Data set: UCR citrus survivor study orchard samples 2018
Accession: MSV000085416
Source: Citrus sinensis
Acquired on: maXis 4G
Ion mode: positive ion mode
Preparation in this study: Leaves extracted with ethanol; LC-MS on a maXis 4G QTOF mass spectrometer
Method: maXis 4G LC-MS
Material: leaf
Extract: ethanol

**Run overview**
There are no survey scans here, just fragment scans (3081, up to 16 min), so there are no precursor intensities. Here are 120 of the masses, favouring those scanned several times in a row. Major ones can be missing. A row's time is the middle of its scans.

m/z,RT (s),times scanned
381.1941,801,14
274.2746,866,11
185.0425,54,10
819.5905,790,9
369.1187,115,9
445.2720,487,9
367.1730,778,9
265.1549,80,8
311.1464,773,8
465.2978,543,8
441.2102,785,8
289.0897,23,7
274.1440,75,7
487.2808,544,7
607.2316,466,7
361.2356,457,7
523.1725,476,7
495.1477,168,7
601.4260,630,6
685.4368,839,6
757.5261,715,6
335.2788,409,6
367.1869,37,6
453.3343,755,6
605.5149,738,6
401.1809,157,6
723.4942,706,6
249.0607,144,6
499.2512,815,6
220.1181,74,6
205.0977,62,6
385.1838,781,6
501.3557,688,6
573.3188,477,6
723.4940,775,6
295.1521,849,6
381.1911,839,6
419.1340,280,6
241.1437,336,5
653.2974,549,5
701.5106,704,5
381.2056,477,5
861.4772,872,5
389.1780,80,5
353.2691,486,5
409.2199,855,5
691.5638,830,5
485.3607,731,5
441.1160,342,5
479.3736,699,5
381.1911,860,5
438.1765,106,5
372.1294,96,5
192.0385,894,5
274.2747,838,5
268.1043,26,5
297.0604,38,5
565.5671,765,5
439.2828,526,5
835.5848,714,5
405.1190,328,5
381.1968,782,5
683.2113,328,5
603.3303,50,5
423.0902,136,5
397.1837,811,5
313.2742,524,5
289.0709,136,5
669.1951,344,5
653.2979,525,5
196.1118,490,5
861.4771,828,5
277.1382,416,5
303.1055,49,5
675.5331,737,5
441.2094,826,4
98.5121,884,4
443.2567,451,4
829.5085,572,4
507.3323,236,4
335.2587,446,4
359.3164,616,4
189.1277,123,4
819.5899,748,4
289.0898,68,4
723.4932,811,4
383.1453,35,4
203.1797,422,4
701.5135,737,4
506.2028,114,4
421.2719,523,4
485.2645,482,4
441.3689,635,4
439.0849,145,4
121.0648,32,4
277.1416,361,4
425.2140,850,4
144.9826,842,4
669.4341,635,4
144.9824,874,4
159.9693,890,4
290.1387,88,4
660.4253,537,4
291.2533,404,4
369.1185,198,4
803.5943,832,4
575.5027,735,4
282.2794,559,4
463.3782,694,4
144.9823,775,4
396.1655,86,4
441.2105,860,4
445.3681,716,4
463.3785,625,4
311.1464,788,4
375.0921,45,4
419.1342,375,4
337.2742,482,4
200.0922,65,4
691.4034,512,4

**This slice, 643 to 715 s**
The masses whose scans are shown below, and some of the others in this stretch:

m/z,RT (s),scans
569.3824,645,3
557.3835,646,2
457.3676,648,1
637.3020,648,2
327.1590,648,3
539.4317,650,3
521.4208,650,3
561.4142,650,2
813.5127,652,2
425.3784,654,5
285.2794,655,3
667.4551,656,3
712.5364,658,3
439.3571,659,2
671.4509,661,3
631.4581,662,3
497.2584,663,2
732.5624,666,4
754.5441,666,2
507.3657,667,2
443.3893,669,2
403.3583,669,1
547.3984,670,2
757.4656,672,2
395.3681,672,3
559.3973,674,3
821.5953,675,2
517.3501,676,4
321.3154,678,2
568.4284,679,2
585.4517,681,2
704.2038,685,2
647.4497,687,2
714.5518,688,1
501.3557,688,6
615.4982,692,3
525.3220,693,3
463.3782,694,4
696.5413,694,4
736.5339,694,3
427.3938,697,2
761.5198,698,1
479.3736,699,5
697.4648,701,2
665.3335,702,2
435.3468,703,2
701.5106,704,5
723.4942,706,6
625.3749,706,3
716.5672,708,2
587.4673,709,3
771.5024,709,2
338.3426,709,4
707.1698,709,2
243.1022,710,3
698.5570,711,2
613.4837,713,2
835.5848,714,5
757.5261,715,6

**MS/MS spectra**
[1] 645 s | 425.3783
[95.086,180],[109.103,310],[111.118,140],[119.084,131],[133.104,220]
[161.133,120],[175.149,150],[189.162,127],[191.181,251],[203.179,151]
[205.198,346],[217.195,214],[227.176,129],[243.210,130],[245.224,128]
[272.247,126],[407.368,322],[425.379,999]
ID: Ion formula C30H49O+; adduct and structure open.

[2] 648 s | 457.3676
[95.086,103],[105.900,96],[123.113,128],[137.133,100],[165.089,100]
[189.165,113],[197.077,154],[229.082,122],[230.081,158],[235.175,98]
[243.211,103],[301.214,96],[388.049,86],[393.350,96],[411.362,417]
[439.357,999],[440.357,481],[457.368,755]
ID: Ion formula C30H49O3+; adduct and structure open. Confidence 1.00.
Peak assignments:
95.086 C7H11+
137.133 C10H17+
243.211 C18H27+
393.350 C29H45+ (CH2O2 + H2O lost)
411.362 C29H47O+ (CH2O2 lost)
439.357 C30H47O2+ (H2O lost)
457.368 precursor
Chance of each structure for C30H48O3 [M+H]+:
Betulinic Acid, C=C(C)C1CCC2(C(=O)O)CCC3(C)C(CCC4C5(C)CCC(O)C(C)(C)C5CCC43C)C12 (0.07)
Masticadienolic acid, CC(=CCCC(C)C1CCC2(C)C3=CCC4C(C)(C)C(O)CCC4(C)C3CCC12C)C(=O)O (0.06)
Katonic acid, CC1(C(=O)O)CCC2(C)CCC3(C)C(=CCC4C5(C)CCC(O)C(C)(C)C5CCC43C)C2C1 (0.05)
other (0.82)

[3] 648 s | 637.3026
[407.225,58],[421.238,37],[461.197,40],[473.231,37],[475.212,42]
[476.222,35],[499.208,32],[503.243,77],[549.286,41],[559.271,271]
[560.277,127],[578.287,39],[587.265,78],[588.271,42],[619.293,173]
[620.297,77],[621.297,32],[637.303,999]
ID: Tentative composition C37H41N4O6+. A better scan would help confirm this. Confidence 0.81.
Peak assignments:
407.225 C29H29NO+•
461.197 C29H25N4O2+
473.231 C30H33O5+
476.222 C32H30NO3+
499.208 C29H29N3O5+•
549.286 C34H37N4O3+ (C3H4O3 lost)
559.271 C35H35N4O3+ (C2H6O3 lost)
578.287 C35H38N4O4+•
587.265 C36H35N4O4+
588.271 C36H36N4O4+•
619.293 C37H39N4O5+ (H2O lost)
637.303 precursor

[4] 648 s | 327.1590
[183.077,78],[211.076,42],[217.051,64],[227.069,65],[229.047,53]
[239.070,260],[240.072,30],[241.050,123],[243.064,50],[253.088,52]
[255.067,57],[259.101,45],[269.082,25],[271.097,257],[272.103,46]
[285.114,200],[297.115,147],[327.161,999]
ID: Ion formula C20H23O4+; adduct and structure open. A better scan would help confirm this.

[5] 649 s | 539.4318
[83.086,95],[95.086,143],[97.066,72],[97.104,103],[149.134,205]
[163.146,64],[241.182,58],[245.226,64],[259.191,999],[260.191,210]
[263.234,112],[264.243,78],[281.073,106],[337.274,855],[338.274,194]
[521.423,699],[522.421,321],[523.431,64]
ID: Tentative composition C32H59O6+. A better scan would help confirm this.

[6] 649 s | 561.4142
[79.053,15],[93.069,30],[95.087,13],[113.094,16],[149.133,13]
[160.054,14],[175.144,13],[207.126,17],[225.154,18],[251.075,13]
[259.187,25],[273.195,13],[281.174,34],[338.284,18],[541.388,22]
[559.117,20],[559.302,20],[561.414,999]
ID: Tentative composition C32H58NaO6+. Another ion of the same compound would help confirm this.

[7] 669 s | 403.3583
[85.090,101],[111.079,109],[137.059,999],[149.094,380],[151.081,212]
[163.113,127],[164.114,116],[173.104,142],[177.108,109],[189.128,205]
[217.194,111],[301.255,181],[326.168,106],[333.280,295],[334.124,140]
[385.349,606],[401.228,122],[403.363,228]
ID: Low-mass fragments fit 173.104 C6H13N4O2+. Formula: undetermined. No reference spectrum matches.

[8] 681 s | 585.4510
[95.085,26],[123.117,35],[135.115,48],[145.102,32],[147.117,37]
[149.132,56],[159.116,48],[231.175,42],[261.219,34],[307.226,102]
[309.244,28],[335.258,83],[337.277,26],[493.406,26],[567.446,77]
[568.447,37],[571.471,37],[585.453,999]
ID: Tentative composition C37H61O5+.
Peak assignments:
95.085 C7H11+
123.117 C9H15+
147.117 C11H15+
149.132 C11H17+
159.116 C12H15+
231.175 C16H23O+
307.226 C19H31O3+
335.258 C21H35O3+
585.453 precursor

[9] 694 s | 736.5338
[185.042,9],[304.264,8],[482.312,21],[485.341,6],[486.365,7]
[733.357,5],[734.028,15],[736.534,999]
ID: Tentative composition C40H75NNaO9+. A better scan would help confirm this. Confidence 0.69.
Peak assignments:
185.042 C6H10NaO5+
304.264 C20H34NO+
482.312 C26H44NO7+
736.534 precursor

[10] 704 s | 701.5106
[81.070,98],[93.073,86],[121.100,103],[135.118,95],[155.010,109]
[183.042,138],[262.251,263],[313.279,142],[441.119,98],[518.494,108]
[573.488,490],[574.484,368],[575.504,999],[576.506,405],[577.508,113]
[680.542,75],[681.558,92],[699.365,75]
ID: Likely 1-palmitoyl-2-linoleoyl-glycero-3-phosphoethanol, CCCCCC=CCC=CCCCCCCCC(=O)OC(COC(=O)CCCCCCCCCCCCCCC)COP(=O)(O)OCC or a close isomer (C39H73O8P, [M+H]+). Confidence 0.75. Class: Glycerophospholipids.
Peak assignments:
81.070 C6H9+
135.118 C10H15+
155.010 C3H8O5P+
183.042 C5H12O5P+
573.488 C37H65O4+
575.504 C37H67O4+
Chance of each structure for C39H73O8P [M+H]+:
1-palmitoyl-2-linoleoyl-glycero-3-phosphoethanol, CCCCCC=CCC=CCCCCCCCC(=O)OC(COC(=O)CCCCCCCCCCCCCCC)COP(=O)(O)OCC (0.22)
CCCCCC=CCC=CCCCCCCCC(=O)OCC(COP(=O)(O)OCC)OC(=O)CCCCCCCCCCCCCCC (0.04)
CCCCCCCC=CCCCCCCCC(=O)OCC(COP(=O)(O)OCC)OC(=O)CCCCCCCC=CCCCCCCC (0.04)
CCCCC=CCC=CCCCCCCCC(=O)OC(COC(=O)CCCCCCCCCCCCCCCC)COP(=O)(O)OCC (0.03)
other (0.67)

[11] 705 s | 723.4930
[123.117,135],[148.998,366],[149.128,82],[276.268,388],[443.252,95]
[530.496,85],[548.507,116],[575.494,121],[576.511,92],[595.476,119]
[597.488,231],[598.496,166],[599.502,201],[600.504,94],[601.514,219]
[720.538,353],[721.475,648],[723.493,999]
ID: Elutes with scan 10, and the two masses fit one molecule, C39H73O8P, as [M+H]+ there and [M+Na]+ here. That would make the ion C39H73NaO8P+.

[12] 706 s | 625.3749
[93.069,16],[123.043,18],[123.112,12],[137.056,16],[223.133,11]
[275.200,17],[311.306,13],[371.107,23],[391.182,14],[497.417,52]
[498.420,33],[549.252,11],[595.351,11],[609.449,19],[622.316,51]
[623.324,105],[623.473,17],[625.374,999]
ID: Low-mass fragments fit 93.069 C7H9+. Formula: undetermined. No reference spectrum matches.

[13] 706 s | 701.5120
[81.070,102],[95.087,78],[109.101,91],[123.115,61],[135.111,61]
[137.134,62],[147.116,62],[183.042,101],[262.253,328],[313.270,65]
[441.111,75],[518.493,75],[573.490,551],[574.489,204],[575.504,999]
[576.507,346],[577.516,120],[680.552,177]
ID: [M+H]+ of C39H73O8P; a weak lead is 1-palmitoyl-2-linoleoyl-glycero-3-phosphoethanol, CCCCCC=CCC=CCCCCCCCC(=O)OC(COC(=O)CCCCCCCCCCCCCCC)COP(=O)(O)OCC or something close to it. Confidence 0.54. Class: Glycerophospholipids.
Peak assignments:
81.070 C6H9+
109.101 C8H13+
147.116 C11H15+
183.042 C5H12O5P+
573.490 C37H65O4+
575.504 C37H67O4+

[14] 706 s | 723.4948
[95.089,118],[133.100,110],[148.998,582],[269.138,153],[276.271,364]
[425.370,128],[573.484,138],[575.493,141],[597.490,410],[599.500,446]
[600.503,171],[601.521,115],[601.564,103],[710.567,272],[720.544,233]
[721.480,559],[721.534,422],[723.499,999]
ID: Comes out with scan 10, and together they fit one molecule, C39H73O8P, as [M+H]+ there and [M+Na]+ here. From this scan alone: Ion formula C41H72O8P+; adduct and structure open. A better scan would help confirm this.

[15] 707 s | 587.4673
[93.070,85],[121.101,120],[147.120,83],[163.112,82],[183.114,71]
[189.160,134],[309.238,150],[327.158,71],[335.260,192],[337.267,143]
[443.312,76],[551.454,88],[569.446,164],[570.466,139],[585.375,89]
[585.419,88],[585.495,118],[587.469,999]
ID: Ion formula C37H63O5+; adduct and structure open.

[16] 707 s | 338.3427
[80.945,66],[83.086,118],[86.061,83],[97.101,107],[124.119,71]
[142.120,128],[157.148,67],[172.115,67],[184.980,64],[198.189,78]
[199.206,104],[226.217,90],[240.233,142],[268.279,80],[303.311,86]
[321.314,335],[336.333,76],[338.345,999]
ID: Low-mass fragments fit 97.101 C7H13+, 83.086 C6H11+. Formula: undetermined. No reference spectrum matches.

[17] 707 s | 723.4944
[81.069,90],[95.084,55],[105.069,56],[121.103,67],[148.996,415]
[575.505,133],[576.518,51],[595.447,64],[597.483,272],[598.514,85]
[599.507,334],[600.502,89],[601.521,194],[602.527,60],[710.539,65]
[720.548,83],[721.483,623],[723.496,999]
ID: Appears at about the same time as scan 10, and the two masses fit one molecule, C39H73O8P, as [M+H]+ there and [M+Na]+ here. So this ion is probably C39H73NaO8P+.

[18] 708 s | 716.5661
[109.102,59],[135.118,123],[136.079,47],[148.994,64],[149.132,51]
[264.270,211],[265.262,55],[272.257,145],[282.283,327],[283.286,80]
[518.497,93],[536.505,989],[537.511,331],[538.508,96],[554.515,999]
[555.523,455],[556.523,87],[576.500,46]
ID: Ion C40H78NO9+, likely [M+H]+ of C40H77NO9; structure open. Confidence 0.95. Class: Sphingolipids.
Peak assignments:
109.102 C8H13+
149.132 C11H17+
272.257 C16H34NO2+
536.505 C34H66NO3+
554.515 C34H68NO4+

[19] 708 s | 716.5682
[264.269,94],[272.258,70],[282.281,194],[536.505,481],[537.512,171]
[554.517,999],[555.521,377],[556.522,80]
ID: Ion formula C40H78NO9+; adduct and structure open.

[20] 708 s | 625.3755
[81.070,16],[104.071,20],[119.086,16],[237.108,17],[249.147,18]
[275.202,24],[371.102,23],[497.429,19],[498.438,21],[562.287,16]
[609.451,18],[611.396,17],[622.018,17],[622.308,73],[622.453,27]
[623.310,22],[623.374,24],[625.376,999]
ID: Low-mass fragments fit 119.086 C9H11+, 104.071 C4H10NO2+, 81.070 C6H9+. Formula: undetermined. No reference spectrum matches.

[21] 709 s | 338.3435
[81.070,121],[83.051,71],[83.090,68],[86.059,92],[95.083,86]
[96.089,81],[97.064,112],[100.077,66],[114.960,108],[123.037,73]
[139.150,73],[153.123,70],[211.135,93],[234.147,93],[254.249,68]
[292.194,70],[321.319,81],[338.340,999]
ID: Low-mass fragments fit 97.064 C6H9O+, 81.070 C6H9+. Formula: undetermined. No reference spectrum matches.

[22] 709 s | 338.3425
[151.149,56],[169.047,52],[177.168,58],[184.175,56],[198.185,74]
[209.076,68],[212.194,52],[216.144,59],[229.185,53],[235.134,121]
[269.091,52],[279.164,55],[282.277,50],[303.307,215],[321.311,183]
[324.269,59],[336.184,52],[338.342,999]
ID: Ion formula C22H44NO+; adduct and structure open. A better scan would help confirm this.

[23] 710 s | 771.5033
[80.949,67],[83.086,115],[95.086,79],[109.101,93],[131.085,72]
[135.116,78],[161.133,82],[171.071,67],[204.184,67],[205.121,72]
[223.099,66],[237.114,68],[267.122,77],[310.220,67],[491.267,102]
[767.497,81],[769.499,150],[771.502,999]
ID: Tentative composition C43H72NaO10+.

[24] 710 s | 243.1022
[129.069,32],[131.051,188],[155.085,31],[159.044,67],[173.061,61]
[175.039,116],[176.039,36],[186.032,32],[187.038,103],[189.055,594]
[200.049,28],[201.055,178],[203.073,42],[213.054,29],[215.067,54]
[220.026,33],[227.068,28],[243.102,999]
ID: Ion formula C15H15O3+; adduct and structure open. A better scan would help confirm this. Confidence 0.97.
Peak assignments:
129.069 C10H9+
155.085 C12H11+ (C3H4O3 lost)
159.044 C10H7O2+ (C5H8O lost)
175.039 C10H7O3+ (C5H8 lost)
187.038 C11H7O3+ (C4H8 lost)
189.055 C11H9O3+ (C4H6 lost)
201.055 C12H9O3+ (C3H6 lost)
213.054 C13H9O3+ (C2H6 lost)
243.102 precursor

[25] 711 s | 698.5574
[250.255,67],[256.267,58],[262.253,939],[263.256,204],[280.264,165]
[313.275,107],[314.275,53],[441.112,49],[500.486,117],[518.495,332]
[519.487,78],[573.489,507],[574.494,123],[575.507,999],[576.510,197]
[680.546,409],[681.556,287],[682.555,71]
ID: Appears at about the same time as scan 18, and the two masses fit one molecule, C40H77NO9, as [M+H]+ there and [M+H-H2O]+ here. The ion is then C40H76NO8+.
Peak assignments:
262.253 C18H32N+
280.264 C18H34NO+
518.495 C34H64NO2+
573.489 C37H65O4+
680.546 C40H74NO7+ (H2O lost)
681.556 C40H75NO7+•

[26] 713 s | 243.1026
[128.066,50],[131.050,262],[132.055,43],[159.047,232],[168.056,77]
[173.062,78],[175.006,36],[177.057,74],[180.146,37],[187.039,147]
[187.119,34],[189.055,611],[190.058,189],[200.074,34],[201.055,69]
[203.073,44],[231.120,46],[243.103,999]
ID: Ion formula C15H15O3+; adduct and structure open. A better scan would help confirm this. Confidence 0.93.
Peak assignments:
131.050 C9H7O+
168.056 C12H8O+•
187.039 C11H7O3+ (C4H8 lost)
189.055 C11H9O3+ (C4H6 lost)
201.055 C12H9O3+ (C3H6 lost)
243.103 precursor
Chance of each structure:
Meranzin, COc1ccc2ccc(=O)oc2c1CC(O)C(C)(C)O as [M+H-2H2O]+ (0.11)
Auraptenol, C=C(C)C(O)Cc1c(OC)ccc2ccc(=O)oc12 as [M+H-H2O]+ (0.03)
other (0.86)

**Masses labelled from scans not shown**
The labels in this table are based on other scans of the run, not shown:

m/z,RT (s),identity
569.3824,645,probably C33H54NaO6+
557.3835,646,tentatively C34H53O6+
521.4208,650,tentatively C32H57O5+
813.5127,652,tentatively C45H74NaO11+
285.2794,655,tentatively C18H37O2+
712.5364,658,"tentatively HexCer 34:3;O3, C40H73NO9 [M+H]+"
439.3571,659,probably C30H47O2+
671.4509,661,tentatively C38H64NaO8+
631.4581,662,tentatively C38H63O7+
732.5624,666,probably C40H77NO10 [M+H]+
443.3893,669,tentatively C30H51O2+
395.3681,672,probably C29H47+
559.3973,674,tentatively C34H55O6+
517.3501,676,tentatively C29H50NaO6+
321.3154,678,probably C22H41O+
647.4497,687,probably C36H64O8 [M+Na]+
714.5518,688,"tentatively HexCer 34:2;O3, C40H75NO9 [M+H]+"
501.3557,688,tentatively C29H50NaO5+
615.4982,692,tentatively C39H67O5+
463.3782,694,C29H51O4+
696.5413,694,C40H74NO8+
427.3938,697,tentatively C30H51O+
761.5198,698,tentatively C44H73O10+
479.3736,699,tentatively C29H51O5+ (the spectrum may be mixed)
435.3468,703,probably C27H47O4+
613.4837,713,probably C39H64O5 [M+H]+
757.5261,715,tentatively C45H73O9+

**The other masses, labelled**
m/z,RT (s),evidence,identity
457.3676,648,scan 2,C30H49O3+
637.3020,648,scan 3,tentatively C37H41N4O6+
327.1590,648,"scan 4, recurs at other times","probably C20H23O4+ (perhaps background, or a peak's tail)"
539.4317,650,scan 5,tentatively C32H59O6+
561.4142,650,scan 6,tentatively C32H58NaO6+
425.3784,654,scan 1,probably C30H49O+
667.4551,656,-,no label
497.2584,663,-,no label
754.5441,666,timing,probably [M+Na]+ of the molecule that gives 732.5624 (C40H77NO10)
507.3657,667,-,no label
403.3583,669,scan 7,no label
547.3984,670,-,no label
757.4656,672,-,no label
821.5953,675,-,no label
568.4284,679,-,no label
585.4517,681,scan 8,tentatively C37H61O5+
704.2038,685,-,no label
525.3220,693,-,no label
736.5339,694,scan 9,tentatively C40H75NNaO9+
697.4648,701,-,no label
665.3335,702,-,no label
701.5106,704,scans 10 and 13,"likely 1-palmitoyl-2-linoleoyl-glycero-3-phosphoethanol or an isomer, C39H73O8P [M+H]+"
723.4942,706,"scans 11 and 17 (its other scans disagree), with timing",probably [M+Na]+ of the molecule that gives 701.5106 (C39H73O8P)
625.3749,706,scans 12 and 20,no label
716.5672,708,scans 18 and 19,probably C40H77NO9 [M+H]+
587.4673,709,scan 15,probably C37H63O5+
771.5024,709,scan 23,tentatively C43H72NaO10+
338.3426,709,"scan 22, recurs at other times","probably C22H44NO+ (perhaps background, or a peak's tail)"
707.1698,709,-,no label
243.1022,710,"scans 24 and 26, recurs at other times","probably C15H15O3+ (perhaps background, or a peak's tail)"
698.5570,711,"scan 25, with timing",probably [M+H-H2O]+ of the molecule that gives 716.5672 (C40H77NO9)
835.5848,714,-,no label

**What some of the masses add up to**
- At 666 s, 2 masses probably come from one molecule, C40H77NO10: 732.5624 [M+H]+ and 754.5441 [M+Na]+.
- At 704 s, 2 masses probably come from one molecule, likely 1-palmitoyl-2-linoleoyl-glycero-3-phosphoethanol or an isomer (C39H73O8P): 701.5106 [M+H]+ and 723.4942 [M+Na]+.
- At 708 s, 2 masses probably come from one molecule, C40H77NO9: 716.5672 [M+H]+ and 698.5570 [M+H-H2O]+.